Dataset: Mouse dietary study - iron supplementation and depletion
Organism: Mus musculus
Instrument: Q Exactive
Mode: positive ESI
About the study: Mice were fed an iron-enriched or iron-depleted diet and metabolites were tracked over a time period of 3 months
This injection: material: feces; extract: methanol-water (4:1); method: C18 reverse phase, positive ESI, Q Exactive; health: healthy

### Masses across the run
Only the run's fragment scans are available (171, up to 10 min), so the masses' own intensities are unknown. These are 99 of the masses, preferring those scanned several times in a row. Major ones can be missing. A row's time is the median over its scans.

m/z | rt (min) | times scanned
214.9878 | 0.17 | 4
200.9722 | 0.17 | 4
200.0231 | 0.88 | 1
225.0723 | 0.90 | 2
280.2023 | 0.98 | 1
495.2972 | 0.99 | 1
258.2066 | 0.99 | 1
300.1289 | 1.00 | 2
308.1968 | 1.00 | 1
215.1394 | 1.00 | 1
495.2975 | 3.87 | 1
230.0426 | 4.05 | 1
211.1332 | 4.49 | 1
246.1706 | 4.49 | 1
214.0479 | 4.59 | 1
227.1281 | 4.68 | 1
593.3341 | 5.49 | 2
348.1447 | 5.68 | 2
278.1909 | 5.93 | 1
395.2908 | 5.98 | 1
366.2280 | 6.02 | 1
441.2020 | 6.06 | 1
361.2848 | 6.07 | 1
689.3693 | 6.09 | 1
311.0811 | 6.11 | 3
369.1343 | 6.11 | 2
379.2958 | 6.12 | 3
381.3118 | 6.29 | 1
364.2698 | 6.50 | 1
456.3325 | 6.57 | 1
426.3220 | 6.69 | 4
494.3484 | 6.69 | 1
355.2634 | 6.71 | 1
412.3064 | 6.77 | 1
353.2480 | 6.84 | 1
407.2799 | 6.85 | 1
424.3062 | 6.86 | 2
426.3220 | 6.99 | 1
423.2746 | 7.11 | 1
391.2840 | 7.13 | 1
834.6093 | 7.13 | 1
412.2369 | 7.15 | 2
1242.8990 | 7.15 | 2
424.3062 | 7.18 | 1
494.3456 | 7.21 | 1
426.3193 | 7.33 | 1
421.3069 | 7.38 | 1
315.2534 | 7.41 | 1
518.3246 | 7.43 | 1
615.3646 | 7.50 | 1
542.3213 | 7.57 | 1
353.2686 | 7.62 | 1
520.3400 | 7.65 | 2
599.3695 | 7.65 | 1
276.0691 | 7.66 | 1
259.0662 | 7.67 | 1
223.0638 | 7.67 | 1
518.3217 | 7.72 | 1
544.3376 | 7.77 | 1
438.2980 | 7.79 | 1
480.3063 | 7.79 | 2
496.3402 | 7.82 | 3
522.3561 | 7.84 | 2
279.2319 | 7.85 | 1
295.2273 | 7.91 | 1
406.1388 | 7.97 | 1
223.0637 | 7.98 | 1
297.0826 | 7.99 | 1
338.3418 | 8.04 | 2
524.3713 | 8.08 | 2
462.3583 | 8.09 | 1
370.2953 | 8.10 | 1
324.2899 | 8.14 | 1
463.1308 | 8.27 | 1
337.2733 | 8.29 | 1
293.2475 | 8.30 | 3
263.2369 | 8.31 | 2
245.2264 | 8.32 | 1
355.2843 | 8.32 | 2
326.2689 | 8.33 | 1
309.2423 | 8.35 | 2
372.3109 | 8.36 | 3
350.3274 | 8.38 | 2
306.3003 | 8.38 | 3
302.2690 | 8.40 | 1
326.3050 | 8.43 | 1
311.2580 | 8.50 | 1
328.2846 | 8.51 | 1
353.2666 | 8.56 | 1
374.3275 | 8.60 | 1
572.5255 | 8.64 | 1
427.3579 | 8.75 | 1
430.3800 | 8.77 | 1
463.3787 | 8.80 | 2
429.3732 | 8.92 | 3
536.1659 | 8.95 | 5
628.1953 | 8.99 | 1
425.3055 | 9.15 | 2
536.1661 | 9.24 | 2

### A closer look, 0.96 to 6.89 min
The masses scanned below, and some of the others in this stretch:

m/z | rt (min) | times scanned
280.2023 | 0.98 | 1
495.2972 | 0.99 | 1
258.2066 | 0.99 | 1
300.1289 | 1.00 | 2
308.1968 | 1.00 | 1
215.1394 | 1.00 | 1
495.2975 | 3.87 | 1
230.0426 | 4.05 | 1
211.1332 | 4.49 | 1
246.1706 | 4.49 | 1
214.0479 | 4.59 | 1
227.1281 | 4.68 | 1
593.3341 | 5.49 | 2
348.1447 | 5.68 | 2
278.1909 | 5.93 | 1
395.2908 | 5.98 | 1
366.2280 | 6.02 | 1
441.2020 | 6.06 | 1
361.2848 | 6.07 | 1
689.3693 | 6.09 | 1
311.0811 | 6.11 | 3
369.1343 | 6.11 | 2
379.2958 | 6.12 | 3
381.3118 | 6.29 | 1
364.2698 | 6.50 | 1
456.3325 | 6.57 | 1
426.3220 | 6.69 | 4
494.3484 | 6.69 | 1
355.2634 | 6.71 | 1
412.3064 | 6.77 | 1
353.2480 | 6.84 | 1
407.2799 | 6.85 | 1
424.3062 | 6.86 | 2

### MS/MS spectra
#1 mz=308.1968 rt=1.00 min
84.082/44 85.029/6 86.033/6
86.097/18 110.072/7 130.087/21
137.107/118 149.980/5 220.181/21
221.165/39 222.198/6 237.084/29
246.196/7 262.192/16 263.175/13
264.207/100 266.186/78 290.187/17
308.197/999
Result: Likely formula C16H25N3O3 ([M+H]+, ion C16H26N3O3+). Class: Carboxylic acids and derivatives.
Structure candidates for C16H25N3O3 [M+H]+, most likely first:
  CC(=O)NC(CCCCNCCCc1cccnc1)C(=O)O (in silico) (15%)
  CC(=O)NC(CCCCN=c1cc(C)n(C)c(C)c1)C(=O)O (in silico) (3%)
  not listed (82%)
Fragment ions:
  84.082: C5H10N+
  85.029: C4H5O2+
  86.097: C5H12N+
  110.072: C5H8N3+ loss of C11H18O3
  130.087: C6H12NO2+ loss of C10H14N2O
  137.107: C8H13N2+ loss of C8H13NO3
  220.181: C13H22N3+ loss of C3H4O3
  221.165: C13H21N2O+ loss of C3H5NO2
  246.196: C15H24N3+ loss of CH2O3
  262.192: C15H24N3O+ loss of CH2O2
  263.175: C15H23N2O2+ loss of CH3NO
  264.207: C15H26N3O+ loss of CO2
  266.186: C14H24N3O2+ loss of C2H2O
  290.187: C16H24N3O2+ loss of H2O
  308.197: precursor

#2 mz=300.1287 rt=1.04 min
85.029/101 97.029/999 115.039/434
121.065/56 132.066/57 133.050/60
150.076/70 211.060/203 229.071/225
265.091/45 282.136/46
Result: Likely formula C10H18O9 ([M+NH4]+, ion C10H22NO9+). Class: Organooxygen compounds.
Structure candidates for C10H18O9 [M+NH4]+, most likely first:
  Arabinopyranobiose, OC1COC(OC2C(O)COC(O)C2O)C(O)C1O (6%)
  2-O-b-Xylopyranosyl-arabinose, OC1COC(OC2C(O)OCC(O)C2O)C(O)C1O (5%)
  not listed (89%)
Fragment ions:
  85.029: C4H5O2+
  97.029: C5H5O2+
  115.039: C5H7O3+
  121.065: C8H9O+
  133.050: C5H9O4+ loss of C5H13NO5
  150.076: C5H12NO4+ loss of C5H10O5
  211.060: C10H11O5+
  229.071: C10H13O6+
  265.091: C10H17O8+ loss of H2O + NH3

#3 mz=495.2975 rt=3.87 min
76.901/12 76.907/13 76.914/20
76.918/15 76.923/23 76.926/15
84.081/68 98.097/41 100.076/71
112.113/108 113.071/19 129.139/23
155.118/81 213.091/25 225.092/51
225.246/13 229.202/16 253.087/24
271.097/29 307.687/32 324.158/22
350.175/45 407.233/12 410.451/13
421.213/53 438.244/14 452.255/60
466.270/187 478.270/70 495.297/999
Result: Likely formula C28H38N4O4 ([M+H]+, ion C28H39N4O4+). Class: Macrolactams.
Structure candidates for C28H38N4O4 [M+H]+, most likely first:
  O=C1CC2NCCCNCCCCN(CCCN1)C(=O)CCc1ccc(O)c(c1)Oc1ccc2cc1 (in silico) (18%)
  not listed (82%)
Fragment ions:
  84.081: C5H10N+
  98.097: C6H12N+
  100.076: C5H10NO+
  112.113: C7H14N+
  113.071: C5H9N2O+
  129.139: C7H17N2+
  155.118: C8H15N2O+
  213.091: C14H13O2+
  225.092: C15H13O2+
  229.202: C11H25N4O+
  253.087: C16H13O3+
  271.097: C16H15O4+
  324.158: C18H20N4O2+•
  350.175: C22H24NO3+ loss of C6H15N3O
  407.233: C25H31N2O3+ loss of C3H8N2O
  421.213: C25H29N2O4+ loss of C3H10N2
  452.255: C26H34N3O4+ loss of C2H5N
  466.270: C27H36N3O4+ loss of CH3N
  478.270: C28H36N3O4+ loss of NH3
  495.297: precursor

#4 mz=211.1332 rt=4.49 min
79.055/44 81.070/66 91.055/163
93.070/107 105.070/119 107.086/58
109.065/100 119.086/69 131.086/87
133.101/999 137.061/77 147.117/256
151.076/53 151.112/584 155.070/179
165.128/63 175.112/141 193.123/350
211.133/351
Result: Neutral formula C12H18O3 ([M+H]+); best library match Jasmonic acid, SMILES C(C=CCC)C1C(=O)CCC1CC(=O)O. Compound class: Fatty Acyls.
Fragment ions:
  79.055: C6H7+ loss of C6H12O3
  81.070: C6H9+ loss of C6H10O3
  91.055: C7H7+ loss of C5H12O3
  93.070: C7H9+ loss of C5H10O3
  105.070: C8H9+ loss of C4H10O3
  107.086: C8H11+ loss of C4H8O3
  109.065: C7H9O+ loss of C5H10O2
  119.086: C9H11+ loss of C3H8O3
  131.086: C10H11+
  133.101: C10H13+ loss of C2H6O3
  137.061: C8H9O2+ loss of C4H10O
  147.117: C11H15+ loss of CH2O2 + H2O
  151.076: C9H11O2+ loss of C3H8O
  151.112: C10H15O+ loss of C2H4O2
  155.070: C8H11O3+ loss of C4H8
  165.128: C11H17O+ loss of CH2O2
  175.112: C12H15O+ loss of 2 H2O
  193.123: C12H17O2+ loss of H2O
  211.133: precursor

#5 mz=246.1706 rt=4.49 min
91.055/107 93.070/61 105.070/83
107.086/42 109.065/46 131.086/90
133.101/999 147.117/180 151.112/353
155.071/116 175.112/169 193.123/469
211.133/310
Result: Likely formula C12H20O4 ([M+NH4]+, ion C12H24NO4+).
Structure candidates for C12H20O4 [M+NH4]+, most likely first:
  11-hydroxy-9,10-dihydrojasmonic acid, CC(O)CCCC1C(=O)CCC1CC(=O)O (19%)
  12-hydroxy-9,10-dihydrojasmonic acid, O=C(O)CC1CCC(=O)C1CCCCCO (3%)
  not listed (78%)
Fragment ions:
  91.055: C7H7+
  93.070: C7H9+
  105.070: C8H9+
  107.086: C8H11+
  109.065: C7H9O+
  131.086: C10H11+
  133.101: C10H13+
  147.117: C11H15+
  151.112: C10H15O+
  175.112: C12H15O+
  193.123: C12H17O2+ loss of 2 H2O + NH3
  211.133: C12H19O3+ loss of H2O + NH3

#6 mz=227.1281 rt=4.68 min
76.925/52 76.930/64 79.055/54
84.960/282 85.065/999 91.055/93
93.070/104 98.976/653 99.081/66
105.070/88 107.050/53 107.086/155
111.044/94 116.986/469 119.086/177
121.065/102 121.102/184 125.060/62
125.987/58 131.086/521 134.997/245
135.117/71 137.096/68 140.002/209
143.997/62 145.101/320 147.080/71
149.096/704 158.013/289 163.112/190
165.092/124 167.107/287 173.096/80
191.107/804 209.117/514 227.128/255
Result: Likely formula C12H18O4 ([M+H]+, ion C12H19O4+).
Structure candidates for C12H18O4 [M+H]+, most likely first:
  12-hydroxyjasmonic acid, O=C(O)CC1CCC(=O)C1CC=CCCO (49%)
  4'-hydroxyjasmonic acid, CC(O)C=CCC1C(=O)CCC1CC(=O)O (4%)
  8-hydroxyjasmonic acid, CCC=CC(O)C1C(=O)CCC1CC(=O)O (4%)
  not listed (43%)
Fragment ions:
  79.055: C6H7+ loss of C6H12O4
  85.065: C5H9O+ loss of C7H10O3
  91.055: C7H7+ loss of C5H12O4
  93.070: C7H9+ loss of C5H10O4
  99.081: C6H11O+ loss of C6H8O3
  105.070: C8H9+ loss of C4H10O4
  107.050: C7H7O+ loss of C5H12O3
  107.086: C8H11+ loss of C4H8O4
  111.044: C6H7O2+ loss of C6H12O2
  119.086: C9H11+ loss of C3H8O4
  121.065: C8H9O+ loss of C4H10O3
  121.102: C9H13+ loss of C3H6O4
  125.060: C7H9O2+ loss of C5H10O2
  131.086: C10H11+
  135.117: C10H15+ loss of C2H4O4
  137.096: C9H13O+ loss of C3H6O3
  145.101: C11H13+
  147.080: C10H11O+
  149.096: C10H13O+ loss of C2H6O3
  163.112: C11H15O+ loss of CH2O2 + H2O
  165.092: C10H13O2+ loss of C2H6O2
  167.107: C10H15O2+ loss of C2H4O2
  173.096: C12H13O+ loss of 3 H2O
  191.107: C12H15O2+ loss of 2 H2O
  209.117: C12H17O3+ loss of H2O
  227.128: precursor

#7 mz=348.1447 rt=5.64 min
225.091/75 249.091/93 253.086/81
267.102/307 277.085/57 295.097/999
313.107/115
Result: Ion formula C18H22NO6+; adduct and structure open.
Fragment ions:
  225.091: C15H13O2+ loss of C3H9NO4
  249.091: C17H13O2+
  253.086: C16H13O3+
  267.102: C17H15O3+
  295.097: C18H15O4+ loss of 2 H2O + NH3
  313.107: C18H17O5+ loss of H2O + NH3

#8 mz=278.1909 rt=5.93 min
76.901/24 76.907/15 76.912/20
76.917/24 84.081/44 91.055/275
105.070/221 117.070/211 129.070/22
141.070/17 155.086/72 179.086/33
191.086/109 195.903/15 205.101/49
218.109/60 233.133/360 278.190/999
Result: [M+H]+ of Amitriptyline (C20H23N); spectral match. CN(C)CCC=C1c2ccccc2CCc2ccccc21. Belongs to Dibenzocycloheptenes.
Fragment ions:
  84.081: C5H10N+ loss of C15H14
  91.055: C7H7+ benzyl/tropylium
  105.070: C8H9+ loss of C12H15N
  117.070: C9H9+ loss of C11H15N
  129.070: C10H9+ loss of C10H15N
  141.070: C11H9+ loss of C9H15N
  155.086: C12H11+ loss of C8H13N
  179.086: C14H11+ loss of C6H13N
  191.086: C15H11+ loss of C5H13N
  205.101: C16H13+ loss of C4H11N
  218.109: C17H14+•
  233.133: C18H17+ loss of C2H7N
  278.190: precursor

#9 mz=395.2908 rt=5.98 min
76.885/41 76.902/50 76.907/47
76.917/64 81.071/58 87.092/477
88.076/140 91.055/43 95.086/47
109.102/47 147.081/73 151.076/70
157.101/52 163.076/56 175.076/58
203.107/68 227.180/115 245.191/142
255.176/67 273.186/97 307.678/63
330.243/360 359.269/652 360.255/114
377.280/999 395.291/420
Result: Likely formula C22H38N2O4 ([M+H]+, ion C22H39N2O4+).
Fragment ions:
  81.071: C6H9+
  87.092: C4H11N2+
  88.076: C4H10NO+
  91.055: C7H7+
  95.086: C7H11+
  109.102: C8H13+
  147.081: C10H11O+
  151.076: C9H11O2+
  163.076: C10H11O2+
  175.076: C11H11O2+
  203.107: C13H15O2+
  245.191: C17H25O+ loss of C5H14N2O3
  330.243: C21H32NO2+
  359.269: C22H35N2O2+ loss of 2 H2O
  360.255: C22H34NO3+ loss of H2O + NH3
  377.280: C22H37N2O3+ loss of H2O
  395.291: precursor

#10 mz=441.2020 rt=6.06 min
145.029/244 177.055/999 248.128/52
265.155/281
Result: Level 3: C24H28N2O6 | [M+H]+ | Diferuloyl putrescine or isomer | COc1cc(C=CC(=O)NCCCCNC(=O)C=Cc2ccc(O)c(OC)c2)ccc1O. Belongs to Benzenoids > Phenols.
Fragment ions:
  145.029: C9H5O2+
  177.055: C10H9O3+
  248.128: C14H18NO3+ loss of C10H11NO3
  265.155: C14H21N2O3+ loss of C10H8O3

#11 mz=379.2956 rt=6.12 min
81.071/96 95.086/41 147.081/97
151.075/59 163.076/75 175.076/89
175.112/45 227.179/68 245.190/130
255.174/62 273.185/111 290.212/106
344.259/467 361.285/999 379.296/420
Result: Ion formula C22H39N2O3+; adduct and structure open.
Fragment ions:
  81.071: C6H9+
  95.086: C7H11+
  147.081: C10H11O+
  151.075: C9H11O2+
  163.076: C10H11O2+
  175.076: C11H11O2+
  175.112: C12H15O+
  245.190: C17H25O+ loss of C5H14N2O2
  290.212: C18H28NO2+ loss of C4H11NO
  344.259: C22H34NO2+ loss of H2O + NH3
  361.285: C22H37N2O2+ loss of H2O
  379.296: precursor

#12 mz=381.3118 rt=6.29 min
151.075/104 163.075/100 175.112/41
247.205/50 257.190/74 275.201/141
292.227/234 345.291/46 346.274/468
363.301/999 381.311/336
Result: Ion formula C22H41N2O3+; adduct and structure open.
Fragment ions:
  151.075: C9H11O2+
  163.075: C10H11O2+
  175.112: C12H15O+
  247.205: C17H27O+ loss of C5H14N2O2
  292.227: C18H30NO2+ loss of C4H11NO
  345.291: C22H37N2O+ loss of 2 H2O
  346.274: C22H36NO2+ loss of H2O + NH3
  363.301: C22H39N2O2+ loss of H2O
  381.311: precursor

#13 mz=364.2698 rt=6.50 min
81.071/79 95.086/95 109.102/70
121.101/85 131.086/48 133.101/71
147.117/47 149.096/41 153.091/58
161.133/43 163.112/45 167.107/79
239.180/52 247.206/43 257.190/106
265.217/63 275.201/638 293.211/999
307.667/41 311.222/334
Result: Likely formula C18H34O6 ([M+NH4]+, ion C18H38NO6+). Class: Fatty Acyls.
Structure candidates for C18H34O6 [M+NH4]+, most likely first:
  Phloionic acid, O=C(O)CCCCCCCC(O)C(O)CCCCCCCC(=O)O (46%)
  not listed (54%)
Fragment ions:
  81.071: C6H9+
  95.086: C7H11+
  109.102: C8H13+
  121.101: C9H13+
  131.086: C10H11+
  133.101: C10H13+
  147.117: C11H15+
  149.096: C10H13O+
  153.091: C9H13O2+
  161.133: C12H17+
  163.112: C11H15O+
  167.107: C10H15O2+
  247.206: C17H27O+
  265.217: C17H29O2+
  275.201: C18H27O2+
  293.211: C18H29O3+
  311.222: C18H31O4+ loss of 2 H2O + NH3

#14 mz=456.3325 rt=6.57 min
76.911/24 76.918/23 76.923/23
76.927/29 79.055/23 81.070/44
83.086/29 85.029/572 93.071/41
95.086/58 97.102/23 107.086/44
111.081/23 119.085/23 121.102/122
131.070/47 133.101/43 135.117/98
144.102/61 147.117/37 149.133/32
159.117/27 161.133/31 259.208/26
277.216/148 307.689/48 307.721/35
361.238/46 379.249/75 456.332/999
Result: acylcarnitine; CAR 18:2;O2; C25H45NO6; [M+H]+.
Fragment ions:
  79.055: C6H7+
  81.070: C6H9+
  83.086: C6H11+
  85.029: C4H5O2+
  93.071: C7H9+
  95.086: C7H11+
  97.102: C7H13+
  107.086: C8H11+
  111.081: C7H11O+
  119.085: C9H11+
  121.102: C9H13+
  131.070: C6H11O3+
  133.101: C10H13+
  135.117: C10H15+
  144.102: C7H14NO2+
  147.117: C11H15+
  149.133: C11H17+
  159.117: C12H15+
  161.133: C12H17+
  277.216: C18H29O2+ loss of C7H17NO4
  361.238: C22H33O4+
  379.249: C22H35O5+
  456.332: precursor

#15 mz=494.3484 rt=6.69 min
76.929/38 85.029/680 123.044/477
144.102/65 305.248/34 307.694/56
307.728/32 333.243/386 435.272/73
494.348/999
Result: Level 3: CAR 21:4;O2 | C28H47NO6 | [M+H]+. The places of the oxygens and of any double bond are not determined.
Fragment ions:
  85.029: C4H5O2+
  123.044: C7H7O2+
  144.102: C7H14NO2+
  305.248: C20H33O2+ loss of C8H15NO4
  333.243: C21H33O3+ loss of C7H15NO3
  494.348: precursor

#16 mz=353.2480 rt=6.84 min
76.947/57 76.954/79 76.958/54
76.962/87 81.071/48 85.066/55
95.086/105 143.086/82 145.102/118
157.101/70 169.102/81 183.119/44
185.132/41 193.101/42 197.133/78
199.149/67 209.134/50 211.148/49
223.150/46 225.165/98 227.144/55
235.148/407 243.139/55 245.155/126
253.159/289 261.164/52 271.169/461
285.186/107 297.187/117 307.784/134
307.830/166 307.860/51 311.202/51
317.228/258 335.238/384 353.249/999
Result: Ion formula C24H33O2+; adduct and structure open. Class: Steroids and steroid derivatives.
Fragment ions:
  81.071: C6H9+
  85.066: C5H9O+
  95.086: C7H11+
  143.086: C11H11+
  145.102: C11H13+
  157.101: C12H13+ loss of C12H20O2
  169.102: C13H13+ loss of C11H20O2
  185.132: C14H17+ loss of C10H16O2
  193.101: C15H13+ loss of C9H20O2
  197.133: C15H17+ loss of C9H16O2
  199.149: C15H19+ loss of C9H14O2
  209.134: C16H17+ loss of C8H16O2
  211.148: C16H19+ loss of C8H14O2
  225.165: C17H21+ loss of C7H12O2
  227.144: C16H19O+ loss of C8H14O
  235.148: C18H19+ loss of C6H14O2
  243.139: C16H19O2+ loss of C8H14
  245.155: C16H21O2+ loss of C8H12
  253.159: C18H21O+ loss of C6H12O
  271.169: C18H23O2+ loss of C6H10
  285.186: C19H25O2+ loss of C5H8
  297.187: C20H25O2+ loss of C4H8
  311.202: C21H27O2+ loss of C3H6
  317.228: C24H29+ loss of 2 H2O
  335.238: C24H31O+ loss of H2O
  353.249: precursor

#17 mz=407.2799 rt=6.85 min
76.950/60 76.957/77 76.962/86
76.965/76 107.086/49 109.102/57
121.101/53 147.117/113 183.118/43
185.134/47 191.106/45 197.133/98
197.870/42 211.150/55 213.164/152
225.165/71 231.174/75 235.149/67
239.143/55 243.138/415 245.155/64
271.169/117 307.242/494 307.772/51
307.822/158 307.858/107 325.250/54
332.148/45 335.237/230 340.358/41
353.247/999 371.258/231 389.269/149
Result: Tentative: 3-alpha-7-beta-12-keto (C24H38O5, [M+H]+), CC(CCC(=O)O)C1CCC2C3C(O)CC4CC(O)CCC4(C)C3CC(=O)C12C, or a close isomer. Compound class: Steroids and steroid derivatives.
Fragment ions:
  107.086: C8H11+
  109.102: C8H13+
  121.101: C9H13+
  147.117: C11H15+
  183.118: C14H15+
  197.133: C15H17+
  211.150: C16H19+
  213.164: C16H21+ loss of C8H18O5
  231.174: C16H23O+ loss of C8H16O4
  245.155: C16H21O2+ loss of C8H18O3
  307.242: C23H31+
  335.237: C24H31O+
  353.247: C24H33O2+ loss of 3 H2O
  371.258: C24H35O3+ loss of 2 H2O
  389.269: C24H37O4+ loss of H2O

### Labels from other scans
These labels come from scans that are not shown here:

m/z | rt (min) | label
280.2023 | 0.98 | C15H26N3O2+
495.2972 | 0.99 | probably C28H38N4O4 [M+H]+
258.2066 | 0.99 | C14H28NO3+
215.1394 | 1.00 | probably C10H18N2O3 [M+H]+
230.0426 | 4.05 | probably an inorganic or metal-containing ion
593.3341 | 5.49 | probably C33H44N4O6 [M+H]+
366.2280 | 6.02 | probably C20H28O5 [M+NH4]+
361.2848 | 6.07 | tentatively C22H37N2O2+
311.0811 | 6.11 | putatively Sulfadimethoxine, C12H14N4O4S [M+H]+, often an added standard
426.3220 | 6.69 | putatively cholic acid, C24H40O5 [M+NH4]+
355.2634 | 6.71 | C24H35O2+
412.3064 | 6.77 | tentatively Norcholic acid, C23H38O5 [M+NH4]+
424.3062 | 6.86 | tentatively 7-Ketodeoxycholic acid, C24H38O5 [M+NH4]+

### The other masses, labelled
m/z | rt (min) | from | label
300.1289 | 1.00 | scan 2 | probably C10H18O9 [M+NH4]+
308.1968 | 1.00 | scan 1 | probably C16H25N3O3 [M+H]+
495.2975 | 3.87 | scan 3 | probably C28H38N4O4 [M+H]+
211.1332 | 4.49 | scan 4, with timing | putatively Jasmonic acid, C12H18O3 [M+H]+, though it may just be [M+H-H2O]+ of the molecule that gives 246.1706 (C12H20O4)
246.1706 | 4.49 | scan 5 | probably C12H20O4 [M+NH4]+
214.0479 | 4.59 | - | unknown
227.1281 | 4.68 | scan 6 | probably C12H18O4 [M+H]+
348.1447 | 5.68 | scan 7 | C18H22NO6+
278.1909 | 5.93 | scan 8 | putatively Amitriptyline, C20H23N [M+H]+
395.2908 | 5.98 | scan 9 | probably C22H38N2O4 [M+H]+
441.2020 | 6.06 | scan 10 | tentatively Diferuloyl putrescine or an isomer, C24H28N2O6 [M+H]+
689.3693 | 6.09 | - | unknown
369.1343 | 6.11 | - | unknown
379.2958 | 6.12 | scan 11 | C22H39N2O3+
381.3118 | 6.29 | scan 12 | C22H41N2O3+
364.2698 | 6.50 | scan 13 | probably C18H34O6 [M+NH4]+
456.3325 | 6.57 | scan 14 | CAR 18:2;O2, C25H45NO6 [M+H]+
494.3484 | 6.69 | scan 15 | CAR 21:4;O2, C28H47NO6 [M+H]+
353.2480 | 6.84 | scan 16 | C24H33O2+
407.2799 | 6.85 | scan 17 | tentatively 3-alpha-7-beta-12-keto or an isomer, C24H38O5 [M+H]+